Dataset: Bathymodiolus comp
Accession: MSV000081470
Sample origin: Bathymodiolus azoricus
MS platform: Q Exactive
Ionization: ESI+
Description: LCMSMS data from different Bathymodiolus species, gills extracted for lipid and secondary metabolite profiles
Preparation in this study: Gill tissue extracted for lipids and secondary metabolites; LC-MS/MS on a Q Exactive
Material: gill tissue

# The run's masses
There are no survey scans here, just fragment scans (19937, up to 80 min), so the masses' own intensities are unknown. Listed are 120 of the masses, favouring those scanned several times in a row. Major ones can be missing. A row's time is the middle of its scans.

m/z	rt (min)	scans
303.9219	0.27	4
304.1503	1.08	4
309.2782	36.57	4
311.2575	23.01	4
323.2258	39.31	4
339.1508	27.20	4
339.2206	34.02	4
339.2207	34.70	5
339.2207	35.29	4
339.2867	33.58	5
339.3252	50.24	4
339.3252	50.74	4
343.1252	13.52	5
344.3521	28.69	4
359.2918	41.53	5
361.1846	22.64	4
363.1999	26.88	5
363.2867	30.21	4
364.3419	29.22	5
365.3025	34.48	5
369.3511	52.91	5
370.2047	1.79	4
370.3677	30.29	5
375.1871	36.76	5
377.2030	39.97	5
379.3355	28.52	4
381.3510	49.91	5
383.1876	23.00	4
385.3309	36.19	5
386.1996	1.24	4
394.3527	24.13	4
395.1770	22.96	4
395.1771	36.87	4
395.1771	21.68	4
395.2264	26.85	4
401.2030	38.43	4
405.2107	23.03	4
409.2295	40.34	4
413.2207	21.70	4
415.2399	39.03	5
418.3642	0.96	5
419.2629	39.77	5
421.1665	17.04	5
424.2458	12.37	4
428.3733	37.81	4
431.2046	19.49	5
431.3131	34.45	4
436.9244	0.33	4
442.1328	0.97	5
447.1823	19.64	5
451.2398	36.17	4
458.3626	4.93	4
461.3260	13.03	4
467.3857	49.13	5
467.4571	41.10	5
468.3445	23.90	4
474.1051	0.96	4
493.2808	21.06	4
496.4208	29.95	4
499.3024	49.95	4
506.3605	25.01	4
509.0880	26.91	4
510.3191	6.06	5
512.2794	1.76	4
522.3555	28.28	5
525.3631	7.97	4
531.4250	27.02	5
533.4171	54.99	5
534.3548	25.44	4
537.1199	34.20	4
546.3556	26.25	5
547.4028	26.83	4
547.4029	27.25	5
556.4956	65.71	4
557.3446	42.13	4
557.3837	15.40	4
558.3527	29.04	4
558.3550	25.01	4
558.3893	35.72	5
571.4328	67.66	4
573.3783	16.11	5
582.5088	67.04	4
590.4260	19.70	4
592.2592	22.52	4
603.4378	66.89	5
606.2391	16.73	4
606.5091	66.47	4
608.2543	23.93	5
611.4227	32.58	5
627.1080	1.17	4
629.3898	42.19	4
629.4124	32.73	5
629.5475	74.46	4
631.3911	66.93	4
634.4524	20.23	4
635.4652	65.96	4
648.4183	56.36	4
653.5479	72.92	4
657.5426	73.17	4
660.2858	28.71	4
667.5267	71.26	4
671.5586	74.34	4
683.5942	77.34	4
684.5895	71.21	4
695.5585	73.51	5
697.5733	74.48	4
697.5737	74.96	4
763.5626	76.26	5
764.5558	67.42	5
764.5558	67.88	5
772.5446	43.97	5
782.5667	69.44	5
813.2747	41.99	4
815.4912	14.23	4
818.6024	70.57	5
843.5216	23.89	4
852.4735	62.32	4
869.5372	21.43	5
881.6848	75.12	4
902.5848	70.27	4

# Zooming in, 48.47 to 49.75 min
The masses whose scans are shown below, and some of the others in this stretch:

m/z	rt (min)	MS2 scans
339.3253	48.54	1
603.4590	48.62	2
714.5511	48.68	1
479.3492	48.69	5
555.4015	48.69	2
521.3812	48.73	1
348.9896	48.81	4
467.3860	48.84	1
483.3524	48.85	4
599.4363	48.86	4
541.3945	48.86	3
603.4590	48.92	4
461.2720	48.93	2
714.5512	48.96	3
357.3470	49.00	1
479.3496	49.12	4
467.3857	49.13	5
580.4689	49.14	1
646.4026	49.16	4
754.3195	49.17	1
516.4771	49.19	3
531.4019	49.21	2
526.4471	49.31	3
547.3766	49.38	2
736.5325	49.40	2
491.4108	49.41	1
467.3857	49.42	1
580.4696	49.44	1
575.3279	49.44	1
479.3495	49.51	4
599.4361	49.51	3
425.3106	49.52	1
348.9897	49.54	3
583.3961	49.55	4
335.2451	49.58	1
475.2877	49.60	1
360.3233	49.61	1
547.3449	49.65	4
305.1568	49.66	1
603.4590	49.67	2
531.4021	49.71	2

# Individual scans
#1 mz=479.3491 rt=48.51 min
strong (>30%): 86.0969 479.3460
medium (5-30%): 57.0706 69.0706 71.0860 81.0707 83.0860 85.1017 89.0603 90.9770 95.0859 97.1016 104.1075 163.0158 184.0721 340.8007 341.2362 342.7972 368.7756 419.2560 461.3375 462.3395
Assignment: Low-mass fragments fit 104.1075 C5H14NO+, 97.1016 C7H13+, 95.0859 C7H11+, 89.0603 C4H9O2+, 86.0969 C5H12N+, 85.1017 C6H13+, 83.0860 C6H11+, 81.0707 C6H9+, 71.0860 C5H11+, 69.0706 C5H9+, 57.0706 C4H9+. Commonly read as 104.1075 (choline), 89.0603 (polyethylene glycol unit), though other structures fit. Tentative formulas, best first: C27H47N2O5+ 0.22.

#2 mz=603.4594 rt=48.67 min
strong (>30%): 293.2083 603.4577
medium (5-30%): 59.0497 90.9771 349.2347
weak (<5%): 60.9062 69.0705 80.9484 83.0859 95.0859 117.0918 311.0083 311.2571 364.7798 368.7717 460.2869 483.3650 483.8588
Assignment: C35H64NaO6+; most likely C35H64O6 as [M+Na]+. No structure assigned.

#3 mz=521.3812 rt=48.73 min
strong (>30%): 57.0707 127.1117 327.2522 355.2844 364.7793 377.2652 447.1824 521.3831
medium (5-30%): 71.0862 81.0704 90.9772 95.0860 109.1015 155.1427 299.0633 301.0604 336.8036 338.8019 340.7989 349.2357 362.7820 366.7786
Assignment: C29H54NaO6+; most likely C29H54O6 as [M+Na]+. No structure assigned. Class: Glycerolipids.
Peak assignments:
57.0707: C4H9+
71.0862: C5H11+
81.0704: C6H9+
95.0860: C7H11+
109.1015: C8H13+
127.1117: C8H15O+
155.1427: C10H19O+
327.2522: C17H36NaO4+
349.2357: C19H34NaO4+
355.2844: C21H39O4+
521.3831: C29H54NaO6+ precursor

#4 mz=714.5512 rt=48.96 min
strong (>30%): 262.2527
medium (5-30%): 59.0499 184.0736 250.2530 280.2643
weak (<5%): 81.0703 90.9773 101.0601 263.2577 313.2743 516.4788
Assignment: Probably HexCer 34:2;O3, C40H75NO9, as [M+H]+.
Peak assignments:
59.0499: C3H7O+
250.2530: C17H32N+
262.2527: C18H32N+
280.2643: C18H34NO+
516.4788: C34H62NO2+

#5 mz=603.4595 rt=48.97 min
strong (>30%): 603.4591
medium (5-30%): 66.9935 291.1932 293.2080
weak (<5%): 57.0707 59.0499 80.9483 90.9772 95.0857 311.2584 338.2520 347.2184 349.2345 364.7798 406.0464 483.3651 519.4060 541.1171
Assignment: Ion formula probably C35H64NaO6+.

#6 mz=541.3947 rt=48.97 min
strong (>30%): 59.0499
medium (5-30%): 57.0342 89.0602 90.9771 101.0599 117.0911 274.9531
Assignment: [M+H]+ of C27H56O10; best candidate, uncertain: PPG (9), CC(O)COC(C)COC(C)COC(C)COC(C)COC(C)COC(C)COC(C)COC(C)CO. Class: Organooxygen compounds.
Peak assignments:
57.0342: C3H5O+
59.0499: C3H7O+
89.0602: C4H9O2+
101.0599: C5H9O2+
117.0911: C6H13O2+
Candidates for C27H56O10 [M+H]+, with the chance of each:
PPG (9), CC(O)COC(C)COC(C)COC(C)COC(C)COC(C)COC(C)COC(C)COC(C)CO: 0.62
something else: 0.38

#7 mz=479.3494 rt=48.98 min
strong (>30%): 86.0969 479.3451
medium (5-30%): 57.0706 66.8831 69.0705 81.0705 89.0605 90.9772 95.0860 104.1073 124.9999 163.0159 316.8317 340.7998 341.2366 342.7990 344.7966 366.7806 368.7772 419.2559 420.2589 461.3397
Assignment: Neutral losses: H2O to 461.3397. Low-mass fragments fit 104.1073 C5H14NO+, 95.0860 C7H11+, 89.0605 C4H9O2+, 86.0969 C5H12N+, 81.0705 C6H9+, 69.0705 C5H9+, 57.0706 C4H9+.

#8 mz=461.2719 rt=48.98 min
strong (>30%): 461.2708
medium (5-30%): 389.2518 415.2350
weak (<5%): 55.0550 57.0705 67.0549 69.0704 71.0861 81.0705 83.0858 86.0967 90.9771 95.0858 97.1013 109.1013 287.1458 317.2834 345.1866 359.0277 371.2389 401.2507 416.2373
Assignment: Low-mass fragments fit 109.1013 C8H13+, 97.1013 C7H13+, 95.0858 C7H11+, 86.0967 C5H12N+, 83.0858 C6H11+, 81.0705 C6H9+, 71.0861 C5H11+, 69.0704 C5H9+, 67.0549 C5H7+, 57.0705 C4H9+, 55.0550 C4H7+.

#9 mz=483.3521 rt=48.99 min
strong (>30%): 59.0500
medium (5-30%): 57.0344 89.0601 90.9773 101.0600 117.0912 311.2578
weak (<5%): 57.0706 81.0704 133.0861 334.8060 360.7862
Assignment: Likely PPG (8), CC(O)COC(C)COC(C)COC(C)COC(C)COC(C)COC(C)COC(C)CO or a close isomer (C24H50O9, [M+H]+).
Peak assignments:
57.0344: C3H5O+
59.0500: C3H7O+
89.0601: C4H9O2+
101.0600: C5H9O2+
117.0912: C6H13O2+
Candidates for C24H50O9 [M+H]+, with the chance of each:
PPG (8), CC(O)COC(C)COC(C)COC(C)COC(C)COC(C)COC(C)COC(C)CO: 0.23
CC(O)COC(C)COC(C)COC(C)COCC(C)OCC(C)OCC(C)OCC(C)O: 0.13
something else: 0.64

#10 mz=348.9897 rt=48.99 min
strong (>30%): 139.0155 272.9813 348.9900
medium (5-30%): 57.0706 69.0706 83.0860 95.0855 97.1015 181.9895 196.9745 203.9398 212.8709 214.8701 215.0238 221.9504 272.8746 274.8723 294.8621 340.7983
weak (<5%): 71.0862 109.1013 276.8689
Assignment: Composition C9H18Cl3NaO4P+; not identified further.

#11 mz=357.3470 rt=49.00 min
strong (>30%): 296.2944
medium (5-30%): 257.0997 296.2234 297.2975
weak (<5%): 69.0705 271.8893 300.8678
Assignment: Ion formula probably C21H45N2O2+.

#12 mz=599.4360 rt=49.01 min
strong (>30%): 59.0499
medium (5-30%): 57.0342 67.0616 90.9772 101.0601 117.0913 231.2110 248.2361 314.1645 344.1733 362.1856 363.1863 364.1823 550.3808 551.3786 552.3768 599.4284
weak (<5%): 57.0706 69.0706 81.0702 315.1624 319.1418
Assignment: Likely PPG (10), CC(O)COC(C)COC(C)COC(C)COC(C)COC(C)COC(C)COC(C)COC(C)COC(C)CO or a close isomer (C30H62O11, [M+H]+).
Peak assignments:
57.0342: C3H5O+
59.0499: C3H7O+
69.0706: C5H9+
81.0702: C6H9+
101.0601: C5H9O2+
117.0913: C6H13O2+
231.2110: C17H27+
551.3786: C28H55O10+
Candidates for C30H62O11 [M+H]+, with the chance of each:
PPG (10), CC(O)COC(C)COC(C)COC(C)COC(C)COC(C)COC(C)COC(C)COC(C)COC(C)CO: 0.26
CC(O)COC(C)COC(C)COC(C)COC(C)COCC(C)OCC(C)OCC(C)OCC(C)OCC(C)O: 0.03
something else: 0.71

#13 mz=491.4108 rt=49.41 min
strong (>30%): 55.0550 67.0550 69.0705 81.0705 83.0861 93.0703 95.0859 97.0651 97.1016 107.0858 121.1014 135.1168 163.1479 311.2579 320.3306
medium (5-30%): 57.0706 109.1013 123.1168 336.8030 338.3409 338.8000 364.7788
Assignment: Composition C31H55O4+; not identified further.
Peak assignments:
55.0550: C4H7+
57.0706: C4H9+
67.0550: C5H7+
69.0705: C5H9+
81.0705: C6H9+
83.0861: C6H11+
93.0703: C7H9+
95.0859: C7H11+
97.0651: C6H9O+
97.1016: C7H13+
107.0858: C8H11+
109.1013: C8H13+
121.1014: C9H13+
123.1168: C9H15+
135.1168: C10H15+
163.1479: C12H19+
311.2579: C19H35O3+

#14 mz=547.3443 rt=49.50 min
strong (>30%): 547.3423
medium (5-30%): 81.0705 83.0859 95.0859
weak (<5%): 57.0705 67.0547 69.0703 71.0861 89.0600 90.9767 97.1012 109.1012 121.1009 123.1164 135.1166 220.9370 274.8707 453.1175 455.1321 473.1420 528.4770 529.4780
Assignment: Low-mass fragments fit 135.1166 C10H15+, 121.1009 C9H13+, 109.1012 C8H13+, 97.1012 C7H13+, 95.0859 C7H11+, 89.0600 C4H9O2+, 83.0859 C6H11+, 81.0705 C6H9+, 71.0861 C5H11+, 69.0703 C5H9+, 67.0547 C5H7+, 57.0705 C4H9+. Commonly read as 89.0600 (polyethylene glycol unit), though other structures fit.

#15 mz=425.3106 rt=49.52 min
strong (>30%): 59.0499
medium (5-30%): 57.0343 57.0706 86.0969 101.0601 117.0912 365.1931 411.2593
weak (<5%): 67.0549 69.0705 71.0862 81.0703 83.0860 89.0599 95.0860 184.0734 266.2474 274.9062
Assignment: Low-mass fragments fit 117.0912 C6H13O2+, 101.0601 C5H9O2+, 86.0969 C5H12N+, 59.0499 C3H7O+, 57.0706 C4H9+.

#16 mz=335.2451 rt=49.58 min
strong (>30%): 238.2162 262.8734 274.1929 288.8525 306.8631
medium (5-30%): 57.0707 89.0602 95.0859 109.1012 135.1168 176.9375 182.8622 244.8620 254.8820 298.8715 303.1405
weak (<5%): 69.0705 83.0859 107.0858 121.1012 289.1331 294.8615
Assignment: Low-mass fragments fit 135.1168 C10H15+, 109.1012 C8H13+, 95.0859 C7H11+, 89.0602 C4H9O2+.

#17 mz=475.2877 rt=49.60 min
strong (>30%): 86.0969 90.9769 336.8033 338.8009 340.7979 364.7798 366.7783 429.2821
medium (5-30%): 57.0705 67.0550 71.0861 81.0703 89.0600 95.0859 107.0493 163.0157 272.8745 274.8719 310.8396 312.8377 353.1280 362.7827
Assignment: Low-mass fragments fit 107.0493 C7H7O+, 95.0859 C7H11+, 89.0600 C4H9O2+, 86.0969 C5H12N+, 81.0703 C6H9+, 71.0861 C5H11+, 67.0550 C5H7+, 57.0705 C4H9+.

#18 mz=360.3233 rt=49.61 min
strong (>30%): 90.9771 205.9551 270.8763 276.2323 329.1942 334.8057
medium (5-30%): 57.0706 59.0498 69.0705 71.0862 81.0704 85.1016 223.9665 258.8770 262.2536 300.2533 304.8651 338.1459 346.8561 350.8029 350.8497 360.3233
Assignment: Composition C22H43NNaO+; not identified further. This ion alone may not settle the call.

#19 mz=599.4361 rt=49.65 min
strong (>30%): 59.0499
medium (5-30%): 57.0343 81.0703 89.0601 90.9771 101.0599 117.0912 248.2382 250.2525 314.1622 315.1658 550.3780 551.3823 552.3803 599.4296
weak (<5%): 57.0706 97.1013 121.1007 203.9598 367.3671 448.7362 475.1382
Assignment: [M+H]+ of C30H62O11; a weak lead is CC(O)COC(C)COC(C)COC(C)COC(C)COCC(C)OCC(C)OCC(C)OCC(C)OCC(C)O or something close to it. Class: Organooxygen compounds.
Peak assignments:
57.0343: C3H5O+
57.0706: C4H9+
59.0499: C3H7O+
81.0703: C6H9+
89.0601: C4H9O2+
97.1013: C7H13+
101.0599: C5H9O2+
117.0912: C6H13O2+
121.1007: C9H13+
315.1658: C12H27O9+
551.3823: C28H55O10+

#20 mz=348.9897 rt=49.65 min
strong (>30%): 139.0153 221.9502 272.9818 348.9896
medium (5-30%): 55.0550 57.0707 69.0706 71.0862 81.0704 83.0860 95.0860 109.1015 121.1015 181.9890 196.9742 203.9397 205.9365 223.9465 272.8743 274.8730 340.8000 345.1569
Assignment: Likely Tris(1-chloro-2-propyl)phosphate, CC(CCl)OP(=O)(OC(C)CCl)OC(C)CCl or a close isomer (C9H18Cl3O4P, [M+Na]+). Class: Organic phosphoric acids and derivatives.
Peak assignments:
55.0550: C4H7+
57.0707: C4H9+
69.0706: C5H9+
71.0862: C5H11+
81.0704: C6H9+
83.0860: C6H11+
95.0860: C7H11+
109.1015: C8H13+
121.1015: C9H13+
272.9818: C6H13Cl2NaO4P+ (loss of C3H5Cl)
348.9896: C9H18Cl3NaO4P+ precursor
Candidates for C9H18Cl3O4P [M+Na]+, with the chance of each:
Tris(1-chloro-2-propyl)phosphate, CC(CCl)OP(=O)(OC(C)CCl)OC(C)CCl: 0.30
Tris(3-chloropropyl) phosphate, O=P(OCCCCl)(OCCCCl)OCCCCl: 0.05
bis(1-chloropropan-2-yl) 2-chloropropyl phosphate, CC(Cl)COP(=O)(OC(C)CCl)OC(C)CCl: 0.04
Tris(2-chloropropyl) phosphate, CC(Cl)COP(=O)(OCC(C)Cl)OCC(C)Cl: 0.03
something else: 0.58

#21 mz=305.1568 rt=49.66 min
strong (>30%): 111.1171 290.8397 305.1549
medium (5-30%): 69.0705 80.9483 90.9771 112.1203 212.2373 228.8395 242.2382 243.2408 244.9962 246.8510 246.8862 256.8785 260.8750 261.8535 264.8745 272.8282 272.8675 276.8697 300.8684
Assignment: Low-mass fragments fit 111.1171 C8H15+, 69.0705 C5H9+.

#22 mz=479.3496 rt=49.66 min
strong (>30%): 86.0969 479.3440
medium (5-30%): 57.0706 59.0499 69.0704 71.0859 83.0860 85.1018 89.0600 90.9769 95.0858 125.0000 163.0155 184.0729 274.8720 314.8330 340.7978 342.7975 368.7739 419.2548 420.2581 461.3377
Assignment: Low-mass fragments fit 95.0858 C7H11+, 89.0600 C4H9O2+, 86.0969 C5H12N+, 85.1018 C6H13+, 83.0860 C6H11+, 71.0859 C5H11+, 69.0704 C5H9+, 59.0499 C3H7O+, 57.0706 C4H9+. Commonly read as 89.0600 (polyethylene glycol unit), though other structures fit.

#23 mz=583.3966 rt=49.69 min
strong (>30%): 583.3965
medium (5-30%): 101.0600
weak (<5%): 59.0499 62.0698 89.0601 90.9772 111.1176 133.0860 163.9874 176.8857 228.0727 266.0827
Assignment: Low-mass fragments fit 133.0860 C6H13O3+, 101.0600 C5H9O2+, 89.0601 C4H9O2+, 59.0499 C3H7O+.

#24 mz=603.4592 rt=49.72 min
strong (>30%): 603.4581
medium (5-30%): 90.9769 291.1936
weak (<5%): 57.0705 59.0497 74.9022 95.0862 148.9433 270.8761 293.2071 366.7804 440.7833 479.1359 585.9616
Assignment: Low-mass fragments fit 95.0862 C7H11+, 59.0497 C3H7O+, 57.0705 C4H9+.

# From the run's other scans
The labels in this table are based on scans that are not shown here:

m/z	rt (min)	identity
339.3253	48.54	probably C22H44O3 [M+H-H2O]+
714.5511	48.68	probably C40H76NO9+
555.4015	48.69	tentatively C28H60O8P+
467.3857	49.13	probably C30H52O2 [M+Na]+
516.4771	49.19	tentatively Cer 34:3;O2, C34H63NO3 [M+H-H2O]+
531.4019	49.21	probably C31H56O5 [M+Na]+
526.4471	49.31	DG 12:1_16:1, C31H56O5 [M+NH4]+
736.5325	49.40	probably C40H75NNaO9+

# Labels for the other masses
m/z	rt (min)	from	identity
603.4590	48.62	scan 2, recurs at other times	probably C35H64O6 [M+Na]+ (perhaps background, or a peak's tail)
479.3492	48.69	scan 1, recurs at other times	not assigned (perhaps background, or a peak's tail)
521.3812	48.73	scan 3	probably C29H54O6 [M+Na]+
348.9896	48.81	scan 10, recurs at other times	probably C9H18Cl3NaO4P+ (perhaps background, or a peak's tail)
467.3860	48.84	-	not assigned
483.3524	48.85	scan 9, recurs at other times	likely PPG (8) or an isomer, C24H50O9 [M+H]+, usually a lab contaminant (perhaps background, or a peak's tail)
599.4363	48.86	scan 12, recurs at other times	likely PPG (10) or an isomer, C30H62O11 [M+H]+, usually a lab contaminant (perhaps background, or a peak's tail)
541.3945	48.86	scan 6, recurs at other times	tentatively PPG (9), C27H56O10 [M+H]+, usually a lab contaminant (perhaps background, or a peak's tail)
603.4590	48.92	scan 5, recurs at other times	tentatively C35H64NaO6+ (perhaps background, or a peak's tail)
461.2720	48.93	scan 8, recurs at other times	not assigned (perhaps background, or a peak's tail)
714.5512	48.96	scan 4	likely HexCer 34:2;O3, C40H75NO9 [M+H]+
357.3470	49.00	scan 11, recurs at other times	tentatively C21H45N2O2+ (perhaps background, or a peak's tail)
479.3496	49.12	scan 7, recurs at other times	not assigned (perhaps background, or a peak's tail)
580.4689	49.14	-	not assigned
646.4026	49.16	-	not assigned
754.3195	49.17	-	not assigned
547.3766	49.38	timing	probably [M+K]+ of the molecule that gives 526.4471 (DG 12:1_16:1)
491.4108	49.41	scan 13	C31H55O4+
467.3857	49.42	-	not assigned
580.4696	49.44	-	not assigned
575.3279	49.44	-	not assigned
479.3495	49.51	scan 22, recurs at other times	not assigned (perhaps background, or a peak's tail)
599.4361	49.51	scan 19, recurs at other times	tentatively CC(O)COC(C)COC(C)COC(C)COC(C)COCC(C)OCC(C)OCC(C)OCC(C)OCC(C)O or an isomer, C30H62O11 [M+H]+, usually a lab contaminant (perhaps background, or a peak's tail)
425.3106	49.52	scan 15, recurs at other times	not assigned (perhaps background, or a peak's tail)
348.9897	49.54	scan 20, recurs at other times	likely Tris(1-chloro-2-propyl)phosphate or an isomer, C9H18Cl3O4P [M+Na]+, usually a lab contaminant (perhaps background, or a peak's tail)
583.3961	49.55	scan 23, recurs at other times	not assigned (perhaps background, or a peak's tail)
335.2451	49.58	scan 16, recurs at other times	not assigned (perhaps background, or a peak's tail)
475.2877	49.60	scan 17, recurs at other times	not assigned (perhaps background, or a peak's tail)
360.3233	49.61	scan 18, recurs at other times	probably C22H43NNaO+ (perhaps background, or a peak's tail)
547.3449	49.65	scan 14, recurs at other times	not assigned (perhaps background, or a peak's tail)
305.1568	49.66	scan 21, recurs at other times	not assigned (perhaps background, or a peak's tail)
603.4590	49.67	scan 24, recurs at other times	not assigned (perhaps background, or a peak's tail)
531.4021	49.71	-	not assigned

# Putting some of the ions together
- At 49.31 min, 2 masses probably come from one molecule, DG 12:1_16:1 (C31H56O5): 526.4471 [M+NH4]+ and 547.3766 [M+K]+.